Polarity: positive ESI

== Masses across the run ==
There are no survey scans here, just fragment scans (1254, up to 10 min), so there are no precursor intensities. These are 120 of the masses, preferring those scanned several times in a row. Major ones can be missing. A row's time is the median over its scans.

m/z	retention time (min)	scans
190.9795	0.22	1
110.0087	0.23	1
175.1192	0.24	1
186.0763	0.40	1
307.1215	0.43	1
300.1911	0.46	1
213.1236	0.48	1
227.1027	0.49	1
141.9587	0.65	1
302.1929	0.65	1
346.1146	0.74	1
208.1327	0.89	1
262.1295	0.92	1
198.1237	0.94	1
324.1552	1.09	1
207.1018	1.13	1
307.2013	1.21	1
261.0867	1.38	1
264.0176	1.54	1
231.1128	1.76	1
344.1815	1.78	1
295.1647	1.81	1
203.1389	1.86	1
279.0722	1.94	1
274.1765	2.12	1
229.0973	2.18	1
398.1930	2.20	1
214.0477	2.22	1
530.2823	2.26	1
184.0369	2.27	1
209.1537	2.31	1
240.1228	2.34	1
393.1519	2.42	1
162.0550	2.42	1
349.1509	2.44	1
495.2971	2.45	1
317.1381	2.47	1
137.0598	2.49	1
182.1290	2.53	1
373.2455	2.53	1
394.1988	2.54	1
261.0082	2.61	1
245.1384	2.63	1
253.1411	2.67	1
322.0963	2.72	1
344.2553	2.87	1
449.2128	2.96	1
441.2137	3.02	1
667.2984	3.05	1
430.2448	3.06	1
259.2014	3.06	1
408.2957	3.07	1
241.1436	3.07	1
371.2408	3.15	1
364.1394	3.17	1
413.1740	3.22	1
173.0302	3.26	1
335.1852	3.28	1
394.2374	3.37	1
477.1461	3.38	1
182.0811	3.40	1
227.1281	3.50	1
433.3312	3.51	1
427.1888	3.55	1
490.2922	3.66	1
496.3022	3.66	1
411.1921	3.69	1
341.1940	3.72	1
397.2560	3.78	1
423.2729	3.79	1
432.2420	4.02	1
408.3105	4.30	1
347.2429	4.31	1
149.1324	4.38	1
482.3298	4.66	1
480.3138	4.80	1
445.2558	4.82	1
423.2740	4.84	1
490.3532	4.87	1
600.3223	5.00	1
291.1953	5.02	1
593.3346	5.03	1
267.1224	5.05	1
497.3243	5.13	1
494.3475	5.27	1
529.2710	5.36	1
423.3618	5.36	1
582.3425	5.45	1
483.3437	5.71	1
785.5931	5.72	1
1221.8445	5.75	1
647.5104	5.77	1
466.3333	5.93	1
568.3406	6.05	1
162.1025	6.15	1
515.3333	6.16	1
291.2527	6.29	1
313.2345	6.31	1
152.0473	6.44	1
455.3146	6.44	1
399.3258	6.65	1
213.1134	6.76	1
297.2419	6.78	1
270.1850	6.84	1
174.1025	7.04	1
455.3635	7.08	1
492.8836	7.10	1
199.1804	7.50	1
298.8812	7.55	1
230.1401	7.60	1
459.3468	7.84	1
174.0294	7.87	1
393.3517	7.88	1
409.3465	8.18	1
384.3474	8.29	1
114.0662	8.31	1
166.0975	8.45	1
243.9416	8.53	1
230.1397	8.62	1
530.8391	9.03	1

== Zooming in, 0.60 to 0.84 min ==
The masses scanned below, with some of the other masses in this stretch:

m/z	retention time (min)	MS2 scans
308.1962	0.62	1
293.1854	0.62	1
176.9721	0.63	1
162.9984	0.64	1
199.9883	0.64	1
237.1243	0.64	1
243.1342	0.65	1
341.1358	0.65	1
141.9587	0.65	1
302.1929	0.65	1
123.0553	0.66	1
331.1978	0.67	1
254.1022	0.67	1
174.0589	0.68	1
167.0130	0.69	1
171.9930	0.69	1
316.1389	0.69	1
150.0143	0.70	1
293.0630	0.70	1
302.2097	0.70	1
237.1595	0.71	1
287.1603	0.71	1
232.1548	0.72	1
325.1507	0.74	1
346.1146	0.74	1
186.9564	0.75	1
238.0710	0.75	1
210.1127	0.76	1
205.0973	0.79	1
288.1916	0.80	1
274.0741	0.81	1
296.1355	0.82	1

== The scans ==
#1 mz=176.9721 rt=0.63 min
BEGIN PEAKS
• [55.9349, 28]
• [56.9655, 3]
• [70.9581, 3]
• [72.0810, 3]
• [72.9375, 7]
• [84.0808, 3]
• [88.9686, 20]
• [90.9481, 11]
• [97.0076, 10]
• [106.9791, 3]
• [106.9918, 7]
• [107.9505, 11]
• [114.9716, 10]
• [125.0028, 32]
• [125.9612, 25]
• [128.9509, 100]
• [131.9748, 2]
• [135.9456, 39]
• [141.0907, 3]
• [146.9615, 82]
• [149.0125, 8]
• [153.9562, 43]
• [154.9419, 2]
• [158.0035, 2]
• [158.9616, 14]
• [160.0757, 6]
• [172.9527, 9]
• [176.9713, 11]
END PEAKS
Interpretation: Reads as inorganic or metal-containing ion.

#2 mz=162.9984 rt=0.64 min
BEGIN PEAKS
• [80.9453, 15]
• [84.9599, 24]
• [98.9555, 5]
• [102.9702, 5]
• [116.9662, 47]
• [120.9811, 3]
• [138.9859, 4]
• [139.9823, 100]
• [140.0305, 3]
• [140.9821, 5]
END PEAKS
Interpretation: Reads as inorganic or metal-containing ion.

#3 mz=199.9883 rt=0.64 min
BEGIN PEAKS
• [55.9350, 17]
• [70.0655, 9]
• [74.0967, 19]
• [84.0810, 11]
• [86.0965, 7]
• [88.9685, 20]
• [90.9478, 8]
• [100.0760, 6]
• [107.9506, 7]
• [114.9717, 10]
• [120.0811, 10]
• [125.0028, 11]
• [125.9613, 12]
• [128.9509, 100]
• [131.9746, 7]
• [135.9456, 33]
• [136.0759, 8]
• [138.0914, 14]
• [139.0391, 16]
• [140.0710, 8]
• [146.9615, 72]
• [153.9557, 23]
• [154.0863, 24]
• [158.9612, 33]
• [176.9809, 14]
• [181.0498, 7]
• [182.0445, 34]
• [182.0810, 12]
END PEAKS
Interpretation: Reads as inorganic or metal-containing ion.

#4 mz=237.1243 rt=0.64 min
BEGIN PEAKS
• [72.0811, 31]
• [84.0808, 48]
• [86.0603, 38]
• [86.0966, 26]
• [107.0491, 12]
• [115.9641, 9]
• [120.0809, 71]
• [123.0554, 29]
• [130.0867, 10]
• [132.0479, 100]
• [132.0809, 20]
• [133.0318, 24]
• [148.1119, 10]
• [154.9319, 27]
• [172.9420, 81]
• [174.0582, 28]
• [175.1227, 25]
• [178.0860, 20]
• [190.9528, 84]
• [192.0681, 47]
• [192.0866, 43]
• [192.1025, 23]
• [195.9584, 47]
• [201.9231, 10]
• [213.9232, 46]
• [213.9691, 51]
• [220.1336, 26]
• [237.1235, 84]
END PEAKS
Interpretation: Composition C12H17N2O3+; not identified further. A better scan would help confirm this. Much of the strong signal is not assigned to this ion.

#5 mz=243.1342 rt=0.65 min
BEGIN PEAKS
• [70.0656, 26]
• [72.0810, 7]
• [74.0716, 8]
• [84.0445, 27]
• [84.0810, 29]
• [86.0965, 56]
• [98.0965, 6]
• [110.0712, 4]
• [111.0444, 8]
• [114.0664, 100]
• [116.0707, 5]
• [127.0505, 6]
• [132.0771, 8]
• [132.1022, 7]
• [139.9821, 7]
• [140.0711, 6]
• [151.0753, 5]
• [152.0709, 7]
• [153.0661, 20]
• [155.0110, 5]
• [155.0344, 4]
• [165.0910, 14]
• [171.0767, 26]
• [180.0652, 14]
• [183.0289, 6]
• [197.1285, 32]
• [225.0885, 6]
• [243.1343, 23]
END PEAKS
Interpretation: Assigned product ions: 197.1285 C10H17N2O2+, 86.0965 C5H12N+, 84.0810 C5H10N+. Ion C11H19N2O4+, likely [M+H]+ of C11H18N2O4; structure open.

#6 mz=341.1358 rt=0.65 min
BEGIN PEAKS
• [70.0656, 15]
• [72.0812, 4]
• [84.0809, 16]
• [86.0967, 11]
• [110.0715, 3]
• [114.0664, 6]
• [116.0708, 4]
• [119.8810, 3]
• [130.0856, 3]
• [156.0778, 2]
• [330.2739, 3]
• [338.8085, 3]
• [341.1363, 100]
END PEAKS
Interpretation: Ranked ion formulas (unconfirmed): C16H17N6O3+ 0.37. Low-mass fragments fit 114.0664 C4H8N3O+, 86.0967 C5H12N+, 84.0809 C5H10N+, 72.0812 C4H10N+, 70.0656 C4H8N+.

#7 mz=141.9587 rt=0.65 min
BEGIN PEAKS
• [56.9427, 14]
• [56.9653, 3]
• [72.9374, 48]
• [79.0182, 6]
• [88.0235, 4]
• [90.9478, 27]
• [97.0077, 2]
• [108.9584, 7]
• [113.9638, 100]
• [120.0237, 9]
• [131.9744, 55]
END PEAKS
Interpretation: Reads as inorganic or metal-containing ion.

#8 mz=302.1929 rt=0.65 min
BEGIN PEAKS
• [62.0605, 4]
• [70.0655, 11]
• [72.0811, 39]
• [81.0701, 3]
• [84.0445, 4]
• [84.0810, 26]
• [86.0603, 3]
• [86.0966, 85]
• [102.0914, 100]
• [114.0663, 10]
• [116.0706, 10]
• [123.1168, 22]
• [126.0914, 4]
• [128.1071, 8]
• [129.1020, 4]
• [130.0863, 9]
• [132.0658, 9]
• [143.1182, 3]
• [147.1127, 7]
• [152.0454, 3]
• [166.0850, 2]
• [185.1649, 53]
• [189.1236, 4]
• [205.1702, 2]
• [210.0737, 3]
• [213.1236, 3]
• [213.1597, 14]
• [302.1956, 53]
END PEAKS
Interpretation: Low-mass fragments fit 123.1168 C9H15+, 102.0914 C5H12NO+, 86.0966 C5H12N+, 84.0810 C5H10N+, 72.0811 C4H10N+.

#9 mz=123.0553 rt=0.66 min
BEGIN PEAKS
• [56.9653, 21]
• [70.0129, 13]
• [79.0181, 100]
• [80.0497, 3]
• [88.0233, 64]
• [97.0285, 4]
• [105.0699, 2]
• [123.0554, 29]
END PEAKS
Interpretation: Ion C6H7N2O+, likely [M+H]+ of C6H6N2O; structure open. Class: Pyridines and derivatives.
Ranked candidates for C6H6N2O [M+H]+:
Nicotinamide, NC(=O)c1cccnc1, p=0.42
none of these, p=0.58

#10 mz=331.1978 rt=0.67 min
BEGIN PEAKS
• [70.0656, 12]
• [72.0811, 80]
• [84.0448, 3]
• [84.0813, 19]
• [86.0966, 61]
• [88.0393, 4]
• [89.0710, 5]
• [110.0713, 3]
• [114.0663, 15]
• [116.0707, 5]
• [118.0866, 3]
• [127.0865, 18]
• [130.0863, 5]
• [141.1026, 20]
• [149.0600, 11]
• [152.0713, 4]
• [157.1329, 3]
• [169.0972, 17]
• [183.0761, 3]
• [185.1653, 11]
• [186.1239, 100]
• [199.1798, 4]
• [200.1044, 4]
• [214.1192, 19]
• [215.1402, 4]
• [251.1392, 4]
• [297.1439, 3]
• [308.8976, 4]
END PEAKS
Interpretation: [M+H]+ of C14H26N4O5; a weak lead is Asn-Val-Val, CC(C)C(NC(=O)C(NC(=O)C(N)CC(N)=O)C(C)C)C(=O)O or something close to it. Class: Polypeptides.
Ranked candidates for C14H26N4O5 [M+H]+:
Asn-Val-Val, CC(C)C(NC(=O)C(NC(=O)C(N)CC(N)=O)C(C)C)C(=O)O, p=0.37
none of these, p=0.63

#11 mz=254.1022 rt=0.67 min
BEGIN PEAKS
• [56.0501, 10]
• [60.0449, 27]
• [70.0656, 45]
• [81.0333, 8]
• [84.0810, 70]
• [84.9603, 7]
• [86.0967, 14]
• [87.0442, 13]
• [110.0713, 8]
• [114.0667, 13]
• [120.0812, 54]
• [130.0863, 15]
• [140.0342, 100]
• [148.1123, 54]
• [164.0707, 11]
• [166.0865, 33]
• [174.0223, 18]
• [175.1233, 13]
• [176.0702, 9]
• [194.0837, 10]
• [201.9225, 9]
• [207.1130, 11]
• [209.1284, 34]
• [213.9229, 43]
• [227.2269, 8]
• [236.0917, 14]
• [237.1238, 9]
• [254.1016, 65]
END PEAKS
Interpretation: Ion C12H16NO5+, likely [M+H]+ of C12H15NO5; structure open.

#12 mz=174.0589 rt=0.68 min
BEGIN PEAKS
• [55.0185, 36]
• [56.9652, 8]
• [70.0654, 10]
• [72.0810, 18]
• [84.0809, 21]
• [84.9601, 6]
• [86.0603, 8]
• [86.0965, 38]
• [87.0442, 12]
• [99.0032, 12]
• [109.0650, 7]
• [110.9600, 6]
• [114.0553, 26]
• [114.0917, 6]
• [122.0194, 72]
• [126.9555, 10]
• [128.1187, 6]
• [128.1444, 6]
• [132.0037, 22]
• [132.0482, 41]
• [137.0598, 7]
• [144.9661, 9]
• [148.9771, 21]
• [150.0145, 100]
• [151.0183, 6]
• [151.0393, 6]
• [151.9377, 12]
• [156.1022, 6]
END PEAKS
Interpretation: Losses from the precursor: C2H2O to 132.0482. Low-mass fragments fit 114.0553 C5H8NO2+, 86.0965 C5H12N+, 84.0809 C5H10N+, 72.0810 C4H10N+, 55.0185 C3H3O+.

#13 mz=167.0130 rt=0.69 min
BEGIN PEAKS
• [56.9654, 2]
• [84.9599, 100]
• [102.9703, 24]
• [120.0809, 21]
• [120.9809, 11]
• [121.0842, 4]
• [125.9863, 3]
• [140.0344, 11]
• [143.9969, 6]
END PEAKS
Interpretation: Probably not a sample metabolite as such: calcium adduct ion, CaC5H7N2O2+.

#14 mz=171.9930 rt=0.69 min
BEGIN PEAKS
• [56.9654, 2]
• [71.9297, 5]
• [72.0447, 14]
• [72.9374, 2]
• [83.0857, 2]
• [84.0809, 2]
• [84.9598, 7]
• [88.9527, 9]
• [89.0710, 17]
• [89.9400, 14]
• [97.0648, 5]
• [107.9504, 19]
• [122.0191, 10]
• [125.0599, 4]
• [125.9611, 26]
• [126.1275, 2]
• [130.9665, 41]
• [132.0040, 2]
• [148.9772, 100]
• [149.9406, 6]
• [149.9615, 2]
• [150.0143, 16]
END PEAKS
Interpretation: Reads as inorganic or metal-containing ion.

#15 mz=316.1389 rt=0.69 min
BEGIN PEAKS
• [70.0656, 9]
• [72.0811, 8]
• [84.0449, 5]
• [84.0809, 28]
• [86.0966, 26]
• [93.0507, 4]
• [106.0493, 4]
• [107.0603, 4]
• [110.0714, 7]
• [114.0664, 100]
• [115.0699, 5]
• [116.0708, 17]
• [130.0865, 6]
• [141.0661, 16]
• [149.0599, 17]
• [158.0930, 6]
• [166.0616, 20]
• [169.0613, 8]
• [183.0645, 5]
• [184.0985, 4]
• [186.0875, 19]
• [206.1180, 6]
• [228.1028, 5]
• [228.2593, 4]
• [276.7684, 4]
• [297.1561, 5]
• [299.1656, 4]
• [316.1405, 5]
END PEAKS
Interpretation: Tentative composition C14H22NO7+. Another ion of the same compound would help confirm this.

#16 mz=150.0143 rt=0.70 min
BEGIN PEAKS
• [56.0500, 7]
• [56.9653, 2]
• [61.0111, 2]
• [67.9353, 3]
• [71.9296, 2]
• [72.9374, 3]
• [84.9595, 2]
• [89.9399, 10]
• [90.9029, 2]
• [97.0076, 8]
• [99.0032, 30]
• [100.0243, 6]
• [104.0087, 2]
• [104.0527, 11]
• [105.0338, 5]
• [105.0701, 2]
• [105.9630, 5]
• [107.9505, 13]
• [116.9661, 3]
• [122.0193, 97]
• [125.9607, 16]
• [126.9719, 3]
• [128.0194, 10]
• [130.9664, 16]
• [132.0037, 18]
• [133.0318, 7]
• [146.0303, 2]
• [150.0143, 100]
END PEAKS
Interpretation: Losses from the precursor: H2O to 132.0037, CO to 122.0193.

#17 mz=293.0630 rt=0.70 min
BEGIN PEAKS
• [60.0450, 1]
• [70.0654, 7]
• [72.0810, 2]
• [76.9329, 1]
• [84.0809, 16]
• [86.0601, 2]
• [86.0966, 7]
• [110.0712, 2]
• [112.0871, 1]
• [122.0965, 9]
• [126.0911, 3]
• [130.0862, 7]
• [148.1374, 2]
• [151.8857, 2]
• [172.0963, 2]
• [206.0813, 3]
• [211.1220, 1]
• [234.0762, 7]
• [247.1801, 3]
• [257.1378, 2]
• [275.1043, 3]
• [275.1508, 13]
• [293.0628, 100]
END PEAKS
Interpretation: Low-mass fragments fit 130.0862 C6H12NO2+, 86.0966 C5H12N+, 84.0809 C5H10N+, 72.0810 C4H10N+, 70.0654 C4H8N+.

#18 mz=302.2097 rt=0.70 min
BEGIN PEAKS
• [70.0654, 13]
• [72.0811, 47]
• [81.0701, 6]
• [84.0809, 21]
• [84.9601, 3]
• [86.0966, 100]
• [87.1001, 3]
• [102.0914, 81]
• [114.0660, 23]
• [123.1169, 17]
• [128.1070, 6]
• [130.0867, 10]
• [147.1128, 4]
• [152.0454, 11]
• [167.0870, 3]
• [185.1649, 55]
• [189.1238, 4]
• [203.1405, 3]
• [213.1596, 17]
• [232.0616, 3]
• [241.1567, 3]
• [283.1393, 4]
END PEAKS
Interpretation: Low-mass fragments fit 123.1169 C9H15+, 102.0914 C5H12NO+, 86.0966 C5H12N+, 84.0809 C5H10N+, 72.0811 C4H10N+.

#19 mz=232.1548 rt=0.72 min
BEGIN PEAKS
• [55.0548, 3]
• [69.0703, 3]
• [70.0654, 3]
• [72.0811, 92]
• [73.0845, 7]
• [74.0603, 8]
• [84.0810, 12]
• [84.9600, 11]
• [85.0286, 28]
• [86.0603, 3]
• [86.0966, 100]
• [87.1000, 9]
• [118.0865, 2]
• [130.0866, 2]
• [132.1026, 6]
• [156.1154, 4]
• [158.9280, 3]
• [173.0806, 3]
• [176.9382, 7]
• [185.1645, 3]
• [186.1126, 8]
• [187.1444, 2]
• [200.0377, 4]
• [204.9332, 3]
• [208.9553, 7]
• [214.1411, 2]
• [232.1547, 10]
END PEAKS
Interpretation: Composition C11H22NO4+; not identified further.

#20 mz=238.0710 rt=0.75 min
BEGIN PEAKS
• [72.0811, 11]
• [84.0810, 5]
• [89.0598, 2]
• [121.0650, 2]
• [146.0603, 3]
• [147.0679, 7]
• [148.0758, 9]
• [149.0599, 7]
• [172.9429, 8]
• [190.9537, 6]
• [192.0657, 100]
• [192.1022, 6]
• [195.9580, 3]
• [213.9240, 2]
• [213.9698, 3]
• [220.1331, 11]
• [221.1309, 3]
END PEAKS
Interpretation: Fragments: 192.0657 C10H10NO3+, 149.0599 C9H9O2+, 148.0758 C9H10NO+. Ion C11H12NO5+, likely [M+H]+ of C11H11NO5; structure open.
Ranked candidates for C11H11NO5 [M+H]+:
N-(carboxycarbonyl)-phenylalanine, O=C(O)C(=O)NC(Cc1ccccc1)C(=O)O, p=0.33
none of these, p=0.67

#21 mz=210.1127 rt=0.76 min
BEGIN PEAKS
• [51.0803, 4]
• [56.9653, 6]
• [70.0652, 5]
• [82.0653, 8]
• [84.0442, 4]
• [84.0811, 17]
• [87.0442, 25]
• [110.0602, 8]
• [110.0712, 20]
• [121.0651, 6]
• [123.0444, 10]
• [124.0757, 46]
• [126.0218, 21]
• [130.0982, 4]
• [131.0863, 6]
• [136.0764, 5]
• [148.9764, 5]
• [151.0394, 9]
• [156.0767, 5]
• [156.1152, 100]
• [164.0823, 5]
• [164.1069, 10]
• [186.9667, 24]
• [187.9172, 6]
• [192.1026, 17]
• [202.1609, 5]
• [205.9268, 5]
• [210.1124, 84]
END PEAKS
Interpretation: Assigned product ions: 192.1026 C11H14NO2+, 124.0757 C7H10NO+, 87.0442 C4H7O2+. Composition C11H16NO3+; not identified further.

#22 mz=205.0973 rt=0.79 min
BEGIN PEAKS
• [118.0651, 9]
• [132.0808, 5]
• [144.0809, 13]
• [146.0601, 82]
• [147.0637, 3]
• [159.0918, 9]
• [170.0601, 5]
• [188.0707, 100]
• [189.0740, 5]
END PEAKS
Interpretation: The precursor loses H3N (ammonia) to 188.0707. Neutral formula C11H12N2O2 ([M+H]+); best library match Tryptophan, SMILES c1ccc2[nH]cc(CC(N)C(=O)O)c2c1. Could also be O=C(O)CNCc1c[nH]c2ccccc12. Class: Organoheterocyclic compounds / Indoles and derivatives.

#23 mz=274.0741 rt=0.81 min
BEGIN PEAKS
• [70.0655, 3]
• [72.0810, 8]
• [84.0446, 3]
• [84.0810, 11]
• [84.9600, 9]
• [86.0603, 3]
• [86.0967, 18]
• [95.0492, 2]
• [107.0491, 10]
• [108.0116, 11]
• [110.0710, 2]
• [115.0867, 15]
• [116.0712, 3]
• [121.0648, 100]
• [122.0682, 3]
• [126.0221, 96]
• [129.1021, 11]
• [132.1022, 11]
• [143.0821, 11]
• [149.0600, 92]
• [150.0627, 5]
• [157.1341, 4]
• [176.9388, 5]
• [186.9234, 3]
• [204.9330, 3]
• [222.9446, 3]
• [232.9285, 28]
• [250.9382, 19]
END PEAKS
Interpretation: Ion C11H16NO5S+, likely [M+H]+ of C11H15NO5S; structure open. Class: Fatty Acyls.
Ranked candidates for C11H15NO5S [M+H]+:
O=C(CCc1cccc(O)c1)NCCS(=O)(=O)O (in silico), p=0.19
none of these, p=0.81

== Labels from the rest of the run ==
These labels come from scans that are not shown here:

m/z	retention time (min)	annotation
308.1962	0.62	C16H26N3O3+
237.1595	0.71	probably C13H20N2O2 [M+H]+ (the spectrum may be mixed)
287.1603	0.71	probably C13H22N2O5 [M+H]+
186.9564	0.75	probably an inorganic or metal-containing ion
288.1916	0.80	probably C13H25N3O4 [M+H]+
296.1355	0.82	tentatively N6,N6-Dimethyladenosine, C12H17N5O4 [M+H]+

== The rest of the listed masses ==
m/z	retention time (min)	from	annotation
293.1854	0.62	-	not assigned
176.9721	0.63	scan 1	probably an inorganic or metal-containing ion
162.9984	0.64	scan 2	probably an inorganic or metal-containing ion
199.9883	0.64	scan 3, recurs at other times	probably an inorganic or metal-containing ion (perhaps background, or a peak's tail)
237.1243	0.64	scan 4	probably C12H17N2O3+ (the spectrum may be mixed)
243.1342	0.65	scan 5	probably C11H18N2O4 [M+H]+
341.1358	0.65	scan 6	not assigned
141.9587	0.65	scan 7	probably an inorganic or metal-containing ion
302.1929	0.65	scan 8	not assigned
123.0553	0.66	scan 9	probably C6H6N2O [M+H]+
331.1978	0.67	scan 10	tentatively Asn-Val-Val or an isomer, C14H26N4O5 [M+H]+
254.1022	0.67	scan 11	probably C12H15NO5 [M+H]+
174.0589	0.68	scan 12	not assigned
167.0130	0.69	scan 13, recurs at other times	probably a calcium adduct ion (perhaps background, or a peak's tail)
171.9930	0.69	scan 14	probably an inorganic or metal-containing ion
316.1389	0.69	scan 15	tentatively C14H22NO7+
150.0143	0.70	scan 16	not assigned
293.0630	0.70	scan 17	not assigned
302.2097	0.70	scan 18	not assigned
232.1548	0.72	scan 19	C11H22NO4+
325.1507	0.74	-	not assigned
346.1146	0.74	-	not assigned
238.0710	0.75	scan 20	probably C11H11NO5 [M+H]+
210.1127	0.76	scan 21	C11H16NO3+
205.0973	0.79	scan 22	putatively Tryptophan or an isomer, C11H12N2O2 [M+H]+
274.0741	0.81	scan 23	probably C11H15NO5S [M+H]+